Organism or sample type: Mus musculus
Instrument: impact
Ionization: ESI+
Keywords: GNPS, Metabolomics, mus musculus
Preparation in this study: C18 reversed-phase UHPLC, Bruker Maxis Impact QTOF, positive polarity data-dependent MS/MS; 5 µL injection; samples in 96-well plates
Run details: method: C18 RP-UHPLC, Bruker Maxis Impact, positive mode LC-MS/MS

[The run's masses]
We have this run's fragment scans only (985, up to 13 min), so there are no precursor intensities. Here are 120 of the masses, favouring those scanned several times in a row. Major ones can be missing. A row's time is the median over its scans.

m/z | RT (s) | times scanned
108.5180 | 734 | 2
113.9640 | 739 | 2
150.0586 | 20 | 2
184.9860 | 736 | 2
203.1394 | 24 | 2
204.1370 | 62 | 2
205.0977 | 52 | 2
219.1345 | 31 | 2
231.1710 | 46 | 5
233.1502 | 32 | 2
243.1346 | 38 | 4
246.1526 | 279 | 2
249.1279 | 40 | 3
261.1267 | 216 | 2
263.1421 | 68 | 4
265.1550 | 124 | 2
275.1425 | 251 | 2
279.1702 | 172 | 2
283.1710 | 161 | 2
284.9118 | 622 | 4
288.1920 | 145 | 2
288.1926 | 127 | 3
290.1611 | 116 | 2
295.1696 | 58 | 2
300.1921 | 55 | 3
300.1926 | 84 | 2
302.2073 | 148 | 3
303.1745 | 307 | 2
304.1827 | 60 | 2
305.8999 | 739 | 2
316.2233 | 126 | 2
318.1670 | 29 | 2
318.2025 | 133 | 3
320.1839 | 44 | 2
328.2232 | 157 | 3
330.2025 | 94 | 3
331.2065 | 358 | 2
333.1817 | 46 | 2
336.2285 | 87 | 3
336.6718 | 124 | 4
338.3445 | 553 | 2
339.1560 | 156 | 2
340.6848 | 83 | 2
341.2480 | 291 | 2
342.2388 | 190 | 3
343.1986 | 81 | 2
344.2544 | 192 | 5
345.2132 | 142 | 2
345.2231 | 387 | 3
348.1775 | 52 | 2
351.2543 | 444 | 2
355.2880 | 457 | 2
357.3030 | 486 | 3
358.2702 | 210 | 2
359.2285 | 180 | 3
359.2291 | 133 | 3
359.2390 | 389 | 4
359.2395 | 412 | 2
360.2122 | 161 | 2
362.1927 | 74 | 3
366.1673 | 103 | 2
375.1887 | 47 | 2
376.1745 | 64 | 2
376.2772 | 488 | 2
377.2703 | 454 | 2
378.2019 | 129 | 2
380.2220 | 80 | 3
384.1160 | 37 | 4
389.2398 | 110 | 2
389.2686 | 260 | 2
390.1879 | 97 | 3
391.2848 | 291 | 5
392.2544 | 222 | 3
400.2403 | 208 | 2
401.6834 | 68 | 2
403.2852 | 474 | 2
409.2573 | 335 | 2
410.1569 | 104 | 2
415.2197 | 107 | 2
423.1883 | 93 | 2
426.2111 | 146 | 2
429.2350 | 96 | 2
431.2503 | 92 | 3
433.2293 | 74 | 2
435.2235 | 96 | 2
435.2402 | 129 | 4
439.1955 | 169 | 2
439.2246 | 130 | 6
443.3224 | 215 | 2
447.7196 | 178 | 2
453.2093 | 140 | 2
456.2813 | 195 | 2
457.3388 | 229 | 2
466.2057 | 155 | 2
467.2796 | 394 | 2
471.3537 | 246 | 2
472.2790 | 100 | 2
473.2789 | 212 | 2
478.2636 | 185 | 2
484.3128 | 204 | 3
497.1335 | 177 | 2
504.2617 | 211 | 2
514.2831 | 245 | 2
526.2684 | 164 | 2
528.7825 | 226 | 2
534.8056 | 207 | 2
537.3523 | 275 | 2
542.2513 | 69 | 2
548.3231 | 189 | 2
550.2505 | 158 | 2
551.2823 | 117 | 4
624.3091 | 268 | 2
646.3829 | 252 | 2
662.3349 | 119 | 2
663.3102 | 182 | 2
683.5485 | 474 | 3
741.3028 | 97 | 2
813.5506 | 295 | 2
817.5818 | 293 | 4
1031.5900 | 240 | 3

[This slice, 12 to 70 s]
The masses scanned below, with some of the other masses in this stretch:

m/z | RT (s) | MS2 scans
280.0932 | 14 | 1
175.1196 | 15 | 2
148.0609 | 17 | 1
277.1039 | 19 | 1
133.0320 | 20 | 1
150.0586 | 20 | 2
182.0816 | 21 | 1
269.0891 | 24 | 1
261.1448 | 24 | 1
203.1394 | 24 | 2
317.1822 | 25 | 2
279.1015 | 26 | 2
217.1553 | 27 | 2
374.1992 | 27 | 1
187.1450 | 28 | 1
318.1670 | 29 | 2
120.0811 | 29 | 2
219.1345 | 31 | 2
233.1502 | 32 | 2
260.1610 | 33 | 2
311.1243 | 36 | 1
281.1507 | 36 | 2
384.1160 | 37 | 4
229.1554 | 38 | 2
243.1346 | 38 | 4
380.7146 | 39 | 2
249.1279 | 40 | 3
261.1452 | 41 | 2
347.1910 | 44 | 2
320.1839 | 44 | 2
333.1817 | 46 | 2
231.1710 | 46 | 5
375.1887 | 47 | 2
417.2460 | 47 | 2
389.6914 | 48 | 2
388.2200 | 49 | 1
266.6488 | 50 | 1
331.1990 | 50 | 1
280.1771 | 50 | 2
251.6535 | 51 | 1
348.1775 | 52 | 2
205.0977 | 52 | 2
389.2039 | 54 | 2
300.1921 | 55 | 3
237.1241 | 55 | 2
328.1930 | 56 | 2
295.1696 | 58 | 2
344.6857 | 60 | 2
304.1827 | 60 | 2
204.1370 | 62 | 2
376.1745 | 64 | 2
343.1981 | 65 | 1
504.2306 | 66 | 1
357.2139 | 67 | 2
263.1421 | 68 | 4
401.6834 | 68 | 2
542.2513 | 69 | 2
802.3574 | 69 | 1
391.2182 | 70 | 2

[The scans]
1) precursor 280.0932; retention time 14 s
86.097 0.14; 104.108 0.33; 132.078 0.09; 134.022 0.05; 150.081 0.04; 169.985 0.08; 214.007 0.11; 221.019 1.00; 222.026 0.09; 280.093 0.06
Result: C8H20NO6P, seen as [M+Na]+; assigned to Glycero-3-phosphocholine, C[N+](C)(C)CCOP(=O)([O-])OCC(O)CO. Class: Glycerophospholipids.
Peak assignments:
- m/z 280.093 C8H20NNaO6P+ precursor
- m/z 221.019 C5H11NaO6P+ (*CCOP(=O)([O-])OCC(O)CO)
- m/z 104.108 C5H14NO+ choline
- m/z 86.097 C5H12N+ loss of C3H8NaO6P
Candidates for C8H20NO6P [M+Na]+, with the chance of each:
- Glycero-3-phosphocholine, C[N+](C)(C)CCOP(=O)([O-])OCC(O)CO (95%)
- other (5%)

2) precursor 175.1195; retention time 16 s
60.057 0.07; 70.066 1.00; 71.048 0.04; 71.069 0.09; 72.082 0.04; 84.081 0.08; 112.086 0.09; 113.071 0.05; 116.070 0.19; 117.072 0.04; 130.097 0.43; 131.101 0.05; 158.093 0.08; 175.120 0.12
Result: Neutral formula C6H14N4O2 ([M+H]+); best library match Arginine, SMILES N=C(N)NCCCC(N)C(=O)O. Class: Organic acids and derivatives > Carboxylic acids and derivatives.
Peak assignments:
- m/z 175.120 C6H15N4O2+ precursor
- m/z 158.093 C6H12N3O2+ loss of NH3
- m/z 130.097 C5H12N3O+ loss of CH3NO
- m/z 116.070 C5H10NO2+ (*CCCC(N)C(=O)O)
- m/z 112.086 C5H10N3+ loss of CH5NO2
- m/z 72.082 C4H10N+ loss of C2H5N3O2
- m/z 71.048 C4H7O+ loss of C2H8N4O
- m/z 70.066 C4H8N+ loss of C2H7N3O2

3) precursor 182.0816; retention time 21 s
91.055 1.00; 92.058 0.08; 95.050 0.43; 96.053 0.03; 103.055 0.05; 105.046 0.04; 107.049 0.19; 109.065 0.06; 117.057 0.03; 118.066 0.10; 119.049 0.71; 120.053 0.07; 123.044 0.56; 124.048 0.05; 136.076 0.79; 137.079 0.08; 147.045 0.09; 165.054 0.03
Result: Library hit: Tyrosine; C9H11NO3; [M+H]+; NC(Cc1ccc(O)cc1)C(=O)O. Belongs to Carboxylic acids and derivatives.
Peak assignments:
- m/z 165.054 C9H9O3+ loss of NH3
- m/z 147.045 C9H7O2+ loss of H2O + NH3
- m/z 123.044 C7H7O2+ loss of C2H5NO
- m/z 119.049 C8H7O+ loss of CH5NO2
- m/z 118.066 C8H8N+ loss of CH2O2 + H2O
- m/z 109.065 C7H9O+ (*Cc1ccc(O)cc1)
- m/z 107.049 C7H7O+ hydroxybenzyl
- m/z 103.055 C8H7+ loss of CH5NO3
- m/z 95.050 C6H7O+ (*c1ccc(O)cc1)
- m/z 91.055 C7H7+ benzyl/tropylium

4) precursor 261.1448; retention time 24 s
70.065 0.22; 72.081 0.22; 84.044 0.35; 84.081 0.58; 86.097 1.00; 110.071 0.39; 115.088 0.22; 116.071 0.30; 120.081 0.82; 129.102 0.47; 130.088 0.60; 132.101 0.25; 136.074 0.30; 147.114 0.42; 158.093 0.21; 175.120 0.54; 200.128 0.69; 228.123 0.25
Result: C11H21N2O5+; most likely C11H20N2O5 as [M+H]+. No structure assigned. Class: Carboxylic acids and derivatives.
Peak assignments:
- m/z 200.128 C10H18NO3+ loss of CH3NO2
- m/z 147.114 C6H15N2O2+ loss of C5H6O3
- m/z 132.101 C6H14NO2+ loss of C5H7NO3
- m/z 130.088 C6H12NO2+ loss of C5H9NO3
- m/z 116.071 C5H10NO2+ loss of C6H11NO3
- m/z 115.088 C5H11N2O+ loss of C6H10O4
- m/z 86.097 C5H12N+ loss of C6H9NO5
- m/z 84.081 C5H10N+ loss of C6H11NO5
- m/z 84.044 C4H6NO+ loss of C7H15NO4
- m/z 72.081 C4H10N+ loss of C7H11NO5
- m/z 70.065 C4H8N+ loss of C7H13NO5

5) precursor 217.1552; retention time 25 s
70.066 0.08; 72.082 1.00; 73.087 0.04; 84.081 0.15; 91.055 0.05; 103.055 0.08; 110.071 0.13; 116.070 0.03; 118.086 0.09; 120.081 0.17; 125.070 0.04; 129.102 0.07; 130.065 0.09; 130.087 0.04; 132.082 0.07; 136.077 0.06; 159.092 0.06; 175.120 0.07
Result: C10H21N2O3+; most likely C10H20N2O3 as [M+H]+. No structure assigned. Class: Carboxylic acids and derivatives.
Peak assignments:
- m/z 132.082 C9H10N+
- m/z 118.086 C5H12NO2+ loss of C5H9NO
- m/z 103.055 C8H7+
- m/z 91.055 C7H7+
- m/z 84.081 C5H10N+ loss of C5H11NO3
- m/z 72.082 C4H10N+ loss of C6H11NO3
- m/z 70.066 C4H8N+ loss of C6H13NO3

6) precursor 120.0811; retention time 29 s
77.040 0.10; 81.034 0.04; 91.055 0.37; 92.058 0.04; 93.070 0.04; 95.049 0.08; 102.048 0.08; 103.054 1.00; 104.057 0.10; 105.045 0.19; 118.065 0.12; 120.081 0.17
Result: Ion formula C8H10N+; adduct and structure open.
Peak assignments:
- m/z 103.054 C8H7+ loss of NH3
- m/z 91.055 C7H7+ loss of CH3N
- m/z 77.040 C6H5+ loss of C2H5N

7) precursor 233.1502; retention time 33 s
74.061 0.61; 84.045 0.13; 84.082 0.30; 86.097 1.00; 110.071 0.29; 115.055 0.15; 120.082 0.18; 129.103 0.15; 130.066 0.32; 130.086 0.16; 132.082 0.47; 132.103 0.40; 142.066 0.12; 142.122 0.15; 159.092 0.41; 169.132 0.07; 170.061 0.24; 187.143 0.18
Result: C10H21N2O4+; most likely C10H20N2O4 as [M+H]+. No structure assigned. Class: Carboxylic acids and derivatives.
Peak assignments:
- m/z 187.143 C9H19N2O2+ loss of CH2O2
- m/z 142.122 C8H16NO+ loss of C2H5NO3
- m/z 132.103 C6H14NO2+ loss of C4H7NO2
- m/z 132.082 C9H10N+
- m/z 130.086 C6H12NO2+ loss of C4H9NO2
- m/z 130.066 C9H8N+
- m/z 115.055 C9H7+
- m/z 86.097 C5H12N+ loss of C5H9NO4
- m/z 84.082 C5H10N+ loss of C5H11NO4
- m/z 84.045 C4H6NO+ loss of C6H15NO3
- m/z 74.061 C3H8NO+ loss of C7H13NO3

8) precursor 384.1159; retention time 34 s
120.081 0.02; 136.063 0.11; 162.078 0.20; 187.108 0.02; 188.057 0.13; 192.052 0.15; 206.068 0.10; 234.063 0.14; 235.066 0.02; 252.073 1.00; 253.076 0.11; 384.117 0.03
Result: S-N6-succinyladenosine, C14H17N5O8, [M+H]+, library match (level 2). SMILES O=C(O)CC(Nc1ncnc2c1ncn2C1OC(CO)C(O)C1O)C(=O)O. Class: Nucleosides, nucleotides, and analogues > Purine nucleosides.
Peak assignments:
- m/z 384.117 C14H18N5O8+ precursor
- m/z 252.073 C9H10N5O4+ (*n1cnc2c(NC(CC(=O)O)C(=O)O)ncnc21)
- m/z 136.063 C5H6N5+ protonated adenine

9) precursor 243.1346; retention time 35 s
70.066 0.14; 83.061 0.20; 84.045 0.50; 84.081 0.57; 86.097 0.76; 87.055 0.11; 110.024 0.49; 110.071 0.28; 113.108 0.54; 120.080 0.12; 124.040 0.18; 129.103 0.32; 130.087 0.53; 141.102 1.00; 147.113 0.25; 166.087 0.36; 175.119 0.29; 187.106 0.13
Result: Ion formula C11H19N2O4+; adduct and structure open.
Peak assignments:
- m/z 187.106 C8H15N2O3+ loss of C3H4O
- m/z 166.087 C9H12NO2+ loss of C2H7NO2
- m/z 147.113 C6H15N2O2+ loss of C5H4O2
- m/z 141.102 C7H13N2O+ loss of C4H6O3
- m/z 130.087 C6H12NO2+ loss of C5H7NO2
- m/z 124.040 C6H6NO2+ loss of C5H13NO2
- m/z 113.108 C6H13N2+ loss of C5H6O4
- m/z 110.024 C5H4NO2+ loss of C6H15NO2
- m/z 87.055 C3H7N2O+ loss of C8H12O3
- m/z 86.097 C5H12N+ loss of C6H7NO4
- m/z 84.081 C5H10N+ loss of C6H9NO4
- m/z 84.045 C4H6NO+ loss of C7H13NO3
- m/z 83.061 C4H7N2+ loss of C7H12O4
- m/z 70.066 C4H8N+ loss of C7H11NO4

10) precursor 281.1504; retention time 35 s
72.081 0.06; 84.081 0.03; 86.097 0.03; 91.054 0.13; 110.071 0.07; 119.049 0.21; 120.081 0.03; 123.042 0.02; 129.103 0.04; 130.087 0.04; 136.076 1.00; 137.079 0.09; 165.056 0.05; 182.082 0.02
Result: C14H21N2O4+; most likely C14H20N2O4 as [M+H]+. No structure assigned. Class: Carboxylic acids and derivatives.
Peak assignments:
- m/z 165.056 C9H9O3+ loss of C5H12N2O
- m/z 119.049 C8H7O+ loss of C6H14N2O3
- m/z 91.054 C7H7+ loss of C7H14N2O4
- m/z 72.081 C4H10N+
Candidates for C14H20N2O4 [M+H]+, with the chance of each:
- CCCC(N)C(=O)NC(Cc1ccc(O)cc1)C(=O)O (11%)
- Tyrosyl-Valine, CC(C)C(NC(=O)C(N)Cc1ccc(O)cc1)C(=O)O (5%)
- CCC(CN)C(=O)NC(Cc1ccc(O)cc1)C(=O)O (3%)
- other (81%)

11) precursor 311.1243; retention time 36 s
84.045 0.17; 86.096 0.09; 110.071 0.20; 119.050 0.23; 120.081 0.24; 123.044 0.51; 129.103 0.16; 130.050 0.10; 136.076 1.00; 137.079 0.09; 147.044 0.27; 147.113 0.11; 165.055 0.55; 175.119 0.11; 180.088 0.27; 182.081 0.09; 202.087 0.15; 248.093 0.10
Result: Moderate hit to Glutamyltyrosine, O=C(O)C(N)CCC(=O)NC(Cc1ccc(O)cc1)C(=O)O; C14H18N2O6 as [M+H]+. The formula is firmer than the structure. Ambiguous: alpha-Glutamyl-Tyrosine (NC(CCC(=O)O)C(=O)NC(Cc1ccc(O)cc1)C(=O)O) fits too. Class: Organic acids and derivatives / Carboxylic acids and derivatives.
Peak assignments:
- m/z 248.093 C13H14NO4+ loss of CH5NO2
- m/z 202.087 C12H12NO2+ loss of C2H7NO4
- m/z 182.081 C9H12NO3+ loss of C5H7NO3
- m/z 165.055 C9H9O3+ loss of C5H10N2O3
- m/z 147.044 C9H7O2+ loss of C5H12N2O4
- m/z 130.050 C5H8NO3+ loss of C9H11NO3
- m/z 123.044 C7H7O2+ loss of C7H12N2O4
- m/z 119.050 C8H7O+ loss of C6H12N2O5
- m/z 84.045 C4H6NO+

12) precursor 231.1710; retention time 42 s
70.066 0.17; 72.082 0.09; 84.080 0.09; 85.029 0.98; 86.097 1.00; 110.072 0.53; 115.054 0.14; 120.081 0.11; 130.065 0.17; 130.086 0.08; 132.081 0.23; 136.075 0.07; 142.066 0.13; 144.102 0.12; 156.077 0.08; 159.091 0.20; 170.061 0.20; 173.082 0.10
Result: C11H23N2O3+; most likely C11H22N2O3 as [M+H]+. No structure assigned. Class: Carboxylic acids and derivatives.
Peak assignments:
- m/z 144.102 C7H14NO2+ loss of C4H9NO
- m/z 132.081 C9H10N+
- m/z 130.086 C6H12NO2+ loss of C5H11NO
- m/z 115.054 C9H7+
- m/z 86.097 C5H12N+ loss of C6H11NO3
- m/z 85.029 C4H5O2+ loss of C7H18N2O
- m/z 84.080 C5H10N+ loss of C6H13NO3
- m/z 72.082 C4H10N+ loss of C7H13NO3
- m/z 70.066 C4H8N+ loss of C7H15NO3

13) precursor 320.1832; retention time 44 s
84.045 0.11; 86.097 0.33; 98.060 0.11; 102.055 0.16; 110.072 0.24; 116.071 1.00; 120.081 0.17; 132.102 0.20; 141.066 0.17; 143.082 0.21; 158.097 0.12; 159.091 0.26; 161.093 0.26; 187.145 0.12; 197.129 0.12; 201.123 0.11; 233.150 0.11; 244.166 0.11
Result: C13H26N3O6+; most likely C13H25N3O6 as [M+H]+. No structure assigned.
Peak assignments:
- m/z 244.166 C11H22N3O3+ loss of C2H4O3
- m/z 233.150 C10H21N2O4+ loss of C3H5NO2
- m/z 201.123 C9H17N2O3+ loss of C4H9NO3
- m/z 197.129 C10H17N2O2+ loss of C3H9NO4
- m/z 187.145 C9H19N2O2+ loss of C4H7NO4
- m/z 161.093 C6H13N2O3+ loss of C7H13NO3
- m/z 159.091 C10H11N2+
- m/z 158.097 C11H12N+
- m/z 143.082 C6H11N2O2+ loss of C7H15NO4
- m/z 141.066 C6H9N2O2+ loss of C7H17NO4
- m/z 132.102 C6H14NO2+ loss of C7H12N2O4
- m/z 116.071 C5H10NO2+
- m/z 110.072 C5H8N3+
- m/z 102.055 C4H8NO2+
- m/z 98.060 C5H8NO+
- m/z 86.097 C5H12N+
- m/z 84.045 C4H6NO+
Candidates for C13H25N3O6 [M+H]+, with the chance of each:
- Ser-Thr-Ile, CCC(C)C(NC(=O)C(NC(=O)C(N)CO)C(C)O)C(=O)O (14%)
- Ser-Thr-Leu, CC(C)CC(NC(=O)C(NC(=O)C(N)CO)C(C)O)C(=O)O (10%)
- other (76%)

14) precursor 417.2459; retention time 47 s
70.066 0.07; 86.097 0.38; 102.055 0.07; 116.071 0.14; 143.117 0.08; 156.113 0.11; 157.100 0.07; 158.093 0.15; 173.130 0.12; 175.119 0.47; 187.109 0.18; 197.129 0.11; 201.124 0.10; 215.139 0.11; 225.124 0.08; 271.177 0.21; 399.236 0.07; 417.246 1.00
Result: C17H33N6O6+; most likely C17H32N6O6 as [M+H]+. No structure assigned. Class: Polypeptides.
Peak assignments:
- m/z 417.246 C17H33N6O6+ precursor
- m/z 399.236 C17H31N6O5+ loss of H2O
- m/z 271.177 C12H23N4O3+ loss of C5H10N2O3
- m/z 225.124 C11H17N2O3+ loss of C6H16N4O3
- m/z 215.139 C10H19N2O3+
- m/z 201.124 C9H17N2O3+
- m/z 197.129 C10H17N2O2+
- m/z 187.109 C8H15N2O3+
- m/z 175.119 C6H15N4O2+
- m/z 173.130 C8H17N2O2+
- m/z 158.093 C6H12N3O2+
- m/z 157.100 C12H13+
- m/z 156.113 C7H14N3O+
- m/z 143.117 C7H15N2O+
- m/z 116.071 C5H10NO2+
- m/z 102.055 C4H8NO2+
- m/z 86.097 C5H12N+
- m/z 70.066 C4H8N+

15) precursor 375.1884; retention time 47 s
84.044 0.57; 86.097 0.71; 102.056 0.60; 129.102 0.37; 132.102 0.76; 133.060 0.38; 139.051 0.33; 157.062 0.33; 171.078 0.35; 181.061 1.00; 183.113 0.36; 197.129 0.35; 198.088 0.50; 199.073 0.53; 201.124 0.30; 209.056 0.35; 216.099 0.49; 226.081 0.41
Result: C15H27N4O7+; most likely C15H26N4O7 as [M+H]+. No structure assigned.
Peak assignments:
- m/z 226.081 C9H12N3O4+ loss of C6H15NO3
- m/z 216.099 C8H14N3O4+ loss of C7H13NO3
- m/z 201.124 C9H17N2O3+ loss of C6H10N2O4
- m/z 198.088 C8H12N3O3+ loss of C7H15NO4
- m/z 197.129 C10H17N2O2+ loss of C5H10N2O5
- m/z 183.113 C9H15N2O2+ loss of C6H12N2O5
- m/z 181.061 C8H9N2O3+ loss of C7H18N2O4
- m/z 171.078 C7H11N2O3+
- m/z 157.062 C6H9N2O3+
- m/z 139.051 C6H7N2O2+
- m/z 133.060 C4H9N2O3+
- m/z 132.102 C6H14NO2+
- m/z 102.056 C4H8NO2+
- m/z 86.097 C5H12N+
- m/z 84.044 C4H6NO+
Candidates for C15H26N4O7 [M+H]+, with the chance of each:
- Glu-Asn-Leu, CC(C)CC(NC(=O)C(CC(N)=O)NC(=O)C(N)CCC(=O)O)C(=O)O (7%)
- Asn-Glu-Ile, CCC(C)C(NC(=O)C(CCC(=O)O)NC(=O)C(N)CC(N)=O)C(=O)O (7%)
- other (86%)

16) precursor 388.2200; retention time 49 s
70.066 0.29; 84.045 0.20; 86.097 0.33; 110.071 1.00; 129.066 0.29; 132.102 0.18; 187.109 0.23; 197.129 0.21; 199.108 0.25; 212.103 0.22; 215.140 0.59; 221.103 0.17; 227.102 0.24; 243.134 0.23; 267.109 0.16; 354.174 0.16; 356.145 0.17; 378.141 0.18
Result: C16H30N5O6+; most likely C16H29N5O6 as [M+H]+. No structure assigned. A better scan would help confirm this.
Peak assignments:
- m/z 354.174 C15H24N5O5+
- m/z 243.134 C11H19N2O4+ loss of C5H11N3O2
- m/z 227.102 C10H15N2O4+ loss of C6H15N3O2
- m/z 221.103 C9H17O6+ loss of C7H13N5
- m/z 215.140 C10H19N2O3+ loss of C6H11N3O3
- m/z 212.103 C9H14N3O3+ loss of C7H16N2O3
- m/z 199.108 C9H15N2O3+ loss of C7H15N3O3
- m/z 197.129 C10H17N2O2+ loss of C6H13N3O4
- m/z 187.109 C8H15N2O3+
- m/z 132.102 C6H14NO2+
- m/z 129.066 C5H9N2O2+
- m/z 110.071 C5H8N3+
- m/z 86.097 C5H12N+
- m/z 84.045 C4H6NO+
- m/z 70.066 C4H8N+
Candidates for C16H29N5O6 [M+H]+, with the chance of each:
- Gln-Gln-Leu, CC(C)CC(NC(=O)C(CCC(N)=O)NC(=O)C(N)CCC(N)=O)C(=O)O (25%)
- Gln-Gln-Ile, CCC(C)C(NC(=O)C(CCC(N)=O)NC(=O)C(N)CCC(N)=O)C(=O)O (14%)
- other (61%)

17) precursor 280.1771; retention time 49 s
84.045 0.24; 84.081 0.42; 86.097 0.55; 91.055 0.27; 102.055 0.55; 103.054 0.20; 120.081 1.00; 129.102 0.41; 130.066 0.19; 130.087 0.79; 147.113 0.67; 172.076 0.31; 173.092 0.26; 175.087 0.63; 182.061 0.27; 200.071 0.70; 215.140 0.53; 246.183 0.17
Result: By mass alone: 102.055 C4H8NO2+, 91.055 C7H7+, 86.097 C5H12N+, 84.081 C5H10N+. Possible markers: 91.055 (benzyl or tropylium), 86.097 (leucine or isoleucine immonium), 84.081 (lysine or pipecolate immonium). No formula scored well. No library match.

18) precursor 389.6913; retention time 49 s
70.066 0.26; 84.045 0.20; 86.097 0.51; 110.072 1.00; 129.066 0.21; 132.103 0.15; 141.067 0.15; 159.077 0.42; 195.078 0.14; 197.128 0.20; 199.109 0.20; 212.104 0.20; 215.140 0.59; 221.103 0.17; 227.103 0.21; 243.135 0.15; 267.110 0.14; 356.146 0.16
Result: By mass alone: 86.097 C5H12N+, 84.045 C4H6NO+, 70.066 C4H8N+. Possible markers: 86.097 (leucine or isoleucine immonium), 84.045 (glutamate or glutamine fragment), 70.066 (proline immonium). No formula scored well. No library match.

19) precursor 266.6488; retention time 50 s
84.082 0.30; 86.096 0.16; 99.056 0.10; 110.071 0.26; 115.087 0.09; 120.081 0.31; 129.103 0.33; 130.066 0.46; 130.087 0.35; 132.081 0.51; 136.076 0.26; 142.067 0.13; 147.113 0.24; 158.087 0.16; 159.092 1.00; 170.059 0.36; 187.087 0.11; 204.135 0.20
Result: No formula scored well. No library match.

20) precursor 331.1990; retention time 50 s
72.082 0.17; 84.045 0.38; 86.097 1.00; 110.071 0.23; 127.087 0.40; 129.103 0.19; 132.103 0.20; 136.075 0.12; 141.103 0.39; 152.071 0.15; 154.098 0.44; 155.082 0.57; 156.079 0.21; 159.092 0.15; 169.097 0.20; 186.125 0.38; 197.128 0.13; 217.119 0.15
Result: C14H27N4O5+; most likely C14H26N4O5 as [M+H]+. No structure assigned.
Peak assignments:
- m/z 217.119 C9H17N2O4+ loss of C5H10N2O
- m/z 197.128 C10H17N2O2+ loss of C4H10N2O3
- m/z 186.125 C8H16N3O2+ loss of C6H11NO3
- m/z 169.097 C8H13N2O2+ loss of C6H14N2O3
- m/z 159.092 C10H11N2+
- m/z 155.082 C7H11N2O2+ loss of C7H16N2O3
- m/z 154.098 C7H12N3O+ loss of C7H15NO4
- m/z 152.071 C8H10NO2+ loss of C6H17N3O3
- m/z 141.103 C7H13N2O+ loss of C7H14N2O4
- m/z 132.103 C6H14NO2+ loss of C8H13N3O3
- m/z 127.087 C6H11N2O+
- m/z 110.071 C5H8N3+
- m/z 86.097 C5H12N+
- m/z 84.045 C4H6NO+
- m/z 72.082 C4H10N+

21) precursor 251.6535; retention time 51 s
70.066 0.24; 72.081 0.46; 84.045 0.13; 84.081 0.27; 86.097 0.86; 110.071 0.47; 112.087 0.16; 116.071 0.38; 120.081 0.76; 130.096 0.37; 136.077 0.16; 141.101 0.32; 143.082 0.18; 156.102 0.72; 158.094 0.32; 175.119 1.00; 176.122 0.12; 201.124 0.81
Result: No formula scored well. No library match.

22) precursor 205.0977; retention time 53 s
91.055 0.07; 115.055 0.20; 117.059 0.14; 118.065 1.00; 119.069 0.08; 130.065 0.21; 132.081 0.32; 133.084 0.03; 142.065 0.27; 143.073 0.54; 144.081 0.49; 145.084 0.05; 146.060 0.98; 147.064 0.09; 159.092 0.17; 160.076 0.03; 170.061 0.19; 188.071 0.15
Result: Neutral formula C11H12N2O2 ([M+H]+); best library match Tryptophan, SMILES NC(Cc1c[nH]c2ccccc12)C(=O)O. Belongs to Organoheterocyclic compounds > Indoles and derivatives.
Peak assignments:
- m/z 188.071 C11H10NO2+ loss of NH3
- m/z 170.061 C11H8NO+ loss of H2O + NH3
- m/z 159.092 C10H11N2+ tryptophan immonium
- m/z 146.060 C9H8NO+ loss of C2H5NO
- m/z 144.081 C10H10N+ loss of CH3NO2
- m/z 142.065 C10H8N+ loss of CH5NO2
- m/z 132.081 C9H10N+ (*Cc1c[nH]c2ccccc12)
- m/z 130.065 C9H8N+ indolylmethyl (quinolinium)
- m/z 118.065 C8H8N+ (*c1c[nH]c2ccccc12)
- m/z 115.055 C9H7+ loss of C2H6N2O2
- m/z 91.055 C7H7+ loss of C4H6N2O2

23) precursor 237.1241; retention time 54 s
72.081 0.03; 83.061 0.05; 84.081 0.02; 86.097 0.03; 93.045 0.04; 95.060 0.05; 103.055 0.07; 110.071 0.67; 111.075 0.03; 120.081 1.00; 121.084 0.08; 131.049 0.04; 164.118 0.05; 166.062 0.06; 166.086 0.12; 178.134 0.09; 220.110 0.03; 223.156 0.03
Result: C12H17N2O3+; most likely C12H16N2O3 as [M+H]+. No structure assigned. Class: Carboxylic acids and derivatives.
Peak assignments:
- m/z 166.086 C9H12NO2+ loss of C3H5NO
- m/z 103.055 C8H7+ loss of C4H10N2O3
- m/z 95.060 C5H7N2+ loss of C7H10O3
- m/z 83.061 C4H7N2+ loss of C8H10O3

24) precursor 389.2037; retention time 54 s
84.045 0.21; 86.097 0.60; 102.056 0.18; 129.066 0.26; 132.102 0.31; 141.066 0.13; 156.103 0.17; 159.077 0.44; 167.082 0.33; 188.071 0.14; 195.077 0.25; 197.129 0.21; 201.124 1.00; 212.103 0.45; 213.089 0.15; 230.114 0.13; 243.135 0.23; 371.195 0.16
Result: C16H29N4O7+; most likely C16H28N4O7 as [M+H]+. No structure assigned.
Peak assignments:
- m/z 371.195 C16H27N4O6+ loss of H2O
- m/z 243.135 C11H19N2O4+ loss of C5H10N2O3
- m/z 230.114 C9H16N3O4+ loss of C7H13NO3
- m/z 212.103 C9H14N3O3+ loss of C7H15NO4
- m/z 201.124 C9H17N2O3+ loss of C7H12N2O4
- m/z 197.129 C10H17N2O2+ loss of C6H12N2O5
- m/z 195.077 C9H11N2O3+ loss of C7H18N2O4
- m/z 188.071 C11H10NO2+
- m/z 167.082 C8H11N2O2+
- m/z 159.077 C6H11N2O3+
- m/z 156.103 C8H14NO2+
- m/z 141.066 C6H9N2O2+
- m/z 132.102 C6H14NO2+
- m/z 129.066 C5H9N2O2+
- m/z 102.056 C4H8NO2+
- m/z 86.097 C5H12N+
- m/z 84.045 C4H6NO+
Candidates for C16H28N4O7 [M+H]+, with the chance of each:
- Glu-Gln-Leu, CC(C)CC(NC(=O)C(CCC(N)=O)NC(=O)C(N)CCC(=O)O)C(=O)O (8%)
- Glu-Gln-Ile, CCC(C)C(NC(=O)C(CCC(N)=O)NC(=O)C(N)CCC(=O)O)C(=O)O (3%)
- Gln-Glu-Ile, CCC(C)C(NC(=O)C(CCC(=O)O)NC(=O)C(N)CCC(N)=O)C(=O)O (3%)
- other (86%)

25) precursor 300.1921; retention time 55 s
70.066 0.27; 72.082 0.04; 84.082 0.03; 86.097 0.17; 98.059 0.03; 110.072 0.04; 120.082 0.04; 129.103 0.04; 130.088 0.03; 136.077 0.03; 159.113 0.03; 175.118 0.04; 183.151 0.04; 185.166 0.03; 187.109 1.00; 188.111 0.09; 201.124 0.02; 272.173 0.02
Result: C14H26N3O4+; most likely C14H25N3O4 as [M+H]+. No structure assigned.
Peak assignments:
- m/z 187.109 C8H15N2O3+ loss of C6H11NO
- m/z 86.097 C5H12N+
- m/z 72.082 C4H10N+
- m/z 70.066 C4H8N+
Candidates for C14H25N3O4 [M+H]+, with the chance of each:
- Ile-Pro-Ala, CCC(C)C(N)C(=O)N1CCCC1C(=O)NC(C)C(=O)O (16%)
- Leu-Pro-Ala, CC(C)CC(N)C(=O)N1CCCC1C(=O)NC(C)C(=O)O (11%)
- other (73%)

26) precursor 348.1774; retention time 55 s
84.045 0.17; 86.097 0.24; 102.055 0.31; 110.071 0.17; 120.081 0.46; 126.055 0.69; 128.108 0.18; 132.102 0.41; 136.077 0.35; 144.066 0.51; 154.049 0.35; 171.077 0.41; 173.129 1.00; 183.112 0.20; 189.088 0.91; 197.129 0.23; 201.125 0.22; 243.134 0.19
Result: C14H26N3O7+; most likely C14H25N3O7 as [M+H]+. No structure assigned.
Peak assignments:
- m/z 243.134 C11H19N2O4+ loss of C3H7NO3
- m/z 201.125 C9H17N2O3+ loss of C5H9NO4
- m/z 197.129 C10H17N2O2+ loss of C4H9NO5
- m/z 189.088 C7H13N2O4+ loss of C7H13NO3
- m/z 183.112 C9H15N2O2+ loss of C5H11NO5
- m/z 173.129 C8H17N2O2+ loss of C6H9NO5
- m/z 171.077 C7H11N2O3+ loss of C7H15NO4
- m/z 154.049 C7H8NO3+ loss of C7H18N2O4
- m/z 144.066 C6H10NO3+
- m/z 132.102 C6H14NO2+
- m/z 128.108 C7H14NO+
- m/z 126.055 C6H8NO2+
- m/z 110.071 C5H8N3+
- m/z 102.055 C4H8NO2+
- m/z 86.097 C5H12N+
- m/z 84.045 C4H6NO+
Candidates for C14H25N3O7 [M+H]+, with the chance of each:
- Ser-Glu-Ile, CCC(C)C(NC(=O)C(CCC(=O)O)NC(=O)C(N)CO)C(=O)O (15%)
- Ser-Glu-Leu, CC(C)CC(NC(=O)C(CCC(=O)O)NC(=O)C(N)CO)C(=O)O (7%)
- other (78%)

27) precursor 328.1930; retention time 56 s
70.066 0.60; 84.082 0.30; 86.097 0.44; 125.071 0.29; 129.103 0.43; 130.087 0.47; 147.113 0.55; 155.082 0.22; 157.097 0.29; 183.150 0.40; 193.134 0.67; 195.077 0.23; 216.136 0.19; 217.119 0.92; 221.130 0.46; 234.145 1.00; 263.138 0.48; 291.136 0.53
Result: By mass alone: 86.097 C5H12N+, 84.082 C5H10N+, 70.066 C4H8N+. Possible markers: 86.097 (leucine or isoleucine immonium), 84.082 (lysine or pipecolate immonium), 70.066 (proline immonium). No formula scored well. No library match.

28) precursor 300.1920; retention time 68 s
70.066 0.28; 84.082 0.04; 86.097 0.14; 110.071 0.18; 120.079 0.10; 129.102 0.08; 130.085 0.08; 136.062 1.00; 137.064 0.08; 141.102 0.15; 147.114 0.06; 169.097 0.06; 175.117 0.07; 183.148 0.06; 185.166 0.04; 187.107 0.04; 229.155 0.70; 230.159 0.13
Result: Ion formula probably C14H26N3O4+.
Peak assignments:
- m/z 229.155 C11H21N2O3+ loss of C3H5NO
- m/z 187.107 C8H15N2O3+ loss of C6H11NO
- m/z 183.148 C10H19N2O+ loss of C4H7NO3
- m/z 169.097 C8H13N2O2+ loss of C6H13NO2
- m/z 147.114 C6H15N2O2+ loss of C8H11NO2
- m/z 141.102 C7H13N2O+ loss of C7H13NO3
- m/z 136.062 C4H10NO4+ loss of C10H16N2
- m/z 130.085 C6H12NO2+ loss of C8H14N2O2
- m/z 110.071 C5H8N3+ loss of C9H18O4
- m/z 86.097 C5H12N+
- m/z 70.066 C4H8N+
Candidates for C14H25N3O4 [M+H]+, with the chance of each:
- Ala-Pro-Ile, CCC(C)C(NC(=O)C1CCCN1C(=O)C(C)N)C(=O)O (8%)
- Ala-Pro-Leu, CC(C)CC(NC(=O)C1CCCN1C(=O)C(C)N)C(=O)O (4%)
- other (88%)

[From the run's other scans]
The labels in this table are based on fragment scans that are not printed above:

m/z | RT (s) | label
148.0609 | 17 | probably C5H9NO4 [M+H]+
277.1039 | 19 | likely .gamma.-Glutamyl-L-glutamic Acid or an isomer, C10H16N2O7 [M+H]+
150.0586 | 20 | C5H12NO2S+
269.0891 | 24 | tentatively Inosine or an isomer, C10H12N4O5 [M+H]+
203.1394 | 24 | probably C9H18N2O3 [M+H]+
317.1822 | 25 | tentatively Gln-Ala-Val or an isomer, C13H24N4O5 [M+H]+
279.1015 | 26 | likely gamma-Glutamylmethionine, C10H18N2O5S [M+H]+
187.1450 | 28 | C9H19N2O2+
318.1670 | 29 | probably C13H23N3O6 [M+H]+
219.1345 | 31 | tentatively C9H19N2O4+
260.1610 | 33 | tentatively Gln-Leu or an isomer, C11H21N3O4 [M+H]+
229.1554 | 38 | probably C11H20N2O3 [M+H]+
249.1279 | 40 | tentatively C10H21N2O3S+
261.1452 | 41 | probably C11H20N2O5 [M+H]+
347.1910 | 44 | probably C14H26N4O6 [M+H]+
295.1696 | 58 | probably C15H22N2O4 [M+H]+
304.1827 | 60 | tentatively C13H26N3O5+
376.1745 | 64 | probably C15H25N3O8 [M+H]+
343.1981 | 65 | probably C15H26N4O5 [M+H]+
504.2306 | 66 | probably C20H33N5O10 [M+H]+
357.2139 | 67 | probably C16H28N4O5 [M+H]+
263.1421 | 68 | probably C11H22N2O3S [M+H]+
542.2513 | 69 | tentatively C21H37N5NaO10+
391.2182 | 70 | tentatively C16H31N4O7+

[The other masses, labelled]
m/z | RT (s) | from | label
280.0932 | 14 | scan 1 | Glycero-3-phosphocholine, C8H20NO6P [M+Na]+
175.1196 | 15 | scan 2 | putatively Arginine, C6H14N4O2 [M+H]+
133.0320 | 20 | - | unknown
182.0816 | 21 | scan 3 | putatively Tyrosine, C9H11NO3 [M+H]+
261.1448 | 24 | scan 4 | probably C11H20N2O5 [M+H]+
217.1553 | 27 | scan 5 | probably C10H20N2O3 [M+H]+
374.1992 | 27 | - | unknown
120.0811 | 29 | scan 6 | C8H10N+
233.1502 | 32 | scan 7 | probably C10H20N2O4 [M+H]+
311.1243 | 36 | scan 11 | tentatively Glutamyltyrosine or an isomer, C14H18N2O6 [M+H]+
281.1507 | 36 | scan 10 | probably C14H20N2O4 [M+H]+
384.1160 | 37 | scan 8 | putatively S-N6-succinyladenosine, C14H17N5O8 [M+H]+
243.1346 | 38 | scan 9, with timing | probably [M+H-H2O]+ of the molecule that gives 261.1452 (C11H20N2O5)
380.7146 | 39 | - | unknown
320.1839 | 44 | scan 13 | probably C13H25N3O6 [M+H]+
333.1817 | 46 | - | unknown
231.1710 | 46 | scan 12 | probably C11H22N2O3 [M+H]+
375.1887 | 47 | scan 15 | probably C15H26N4O7 [M+H]+
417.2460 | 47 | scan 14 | probably C17H32N6O6 [M+H]+
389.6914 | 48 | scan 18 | unknown
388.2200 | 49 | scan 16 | probably C16H29N5O6 [M+H]+
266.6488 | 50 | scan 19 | unknown
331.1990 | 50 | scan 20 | probably C14H26N4O5 [M+H]+
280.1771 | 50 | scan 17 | unknown
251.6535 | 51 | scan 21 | unknown
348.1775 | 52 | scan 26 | probably C14H25N3O7 [M+H]+
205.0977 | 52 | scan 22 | putatively Tryptophan, C11H12N2O2 [M+H]+
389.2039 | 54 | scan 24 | probably C16H28N4O7 [M+H]+
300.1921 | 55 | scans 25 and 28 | probably C14H25N3O4 [M+H]+
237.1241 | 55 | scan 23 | probably C12H16N2O3 [M+H]+
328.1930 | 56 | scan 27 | unknown
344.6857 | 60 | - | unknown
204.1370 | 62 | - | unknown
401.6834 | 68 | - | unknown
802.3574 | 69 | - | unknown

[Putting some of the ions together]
- At 41 s, 2 masses probably come from one molecule, C11H20N2O5: 261.1452 [M+H]+ and 243.1346 [M+H-H2O]+.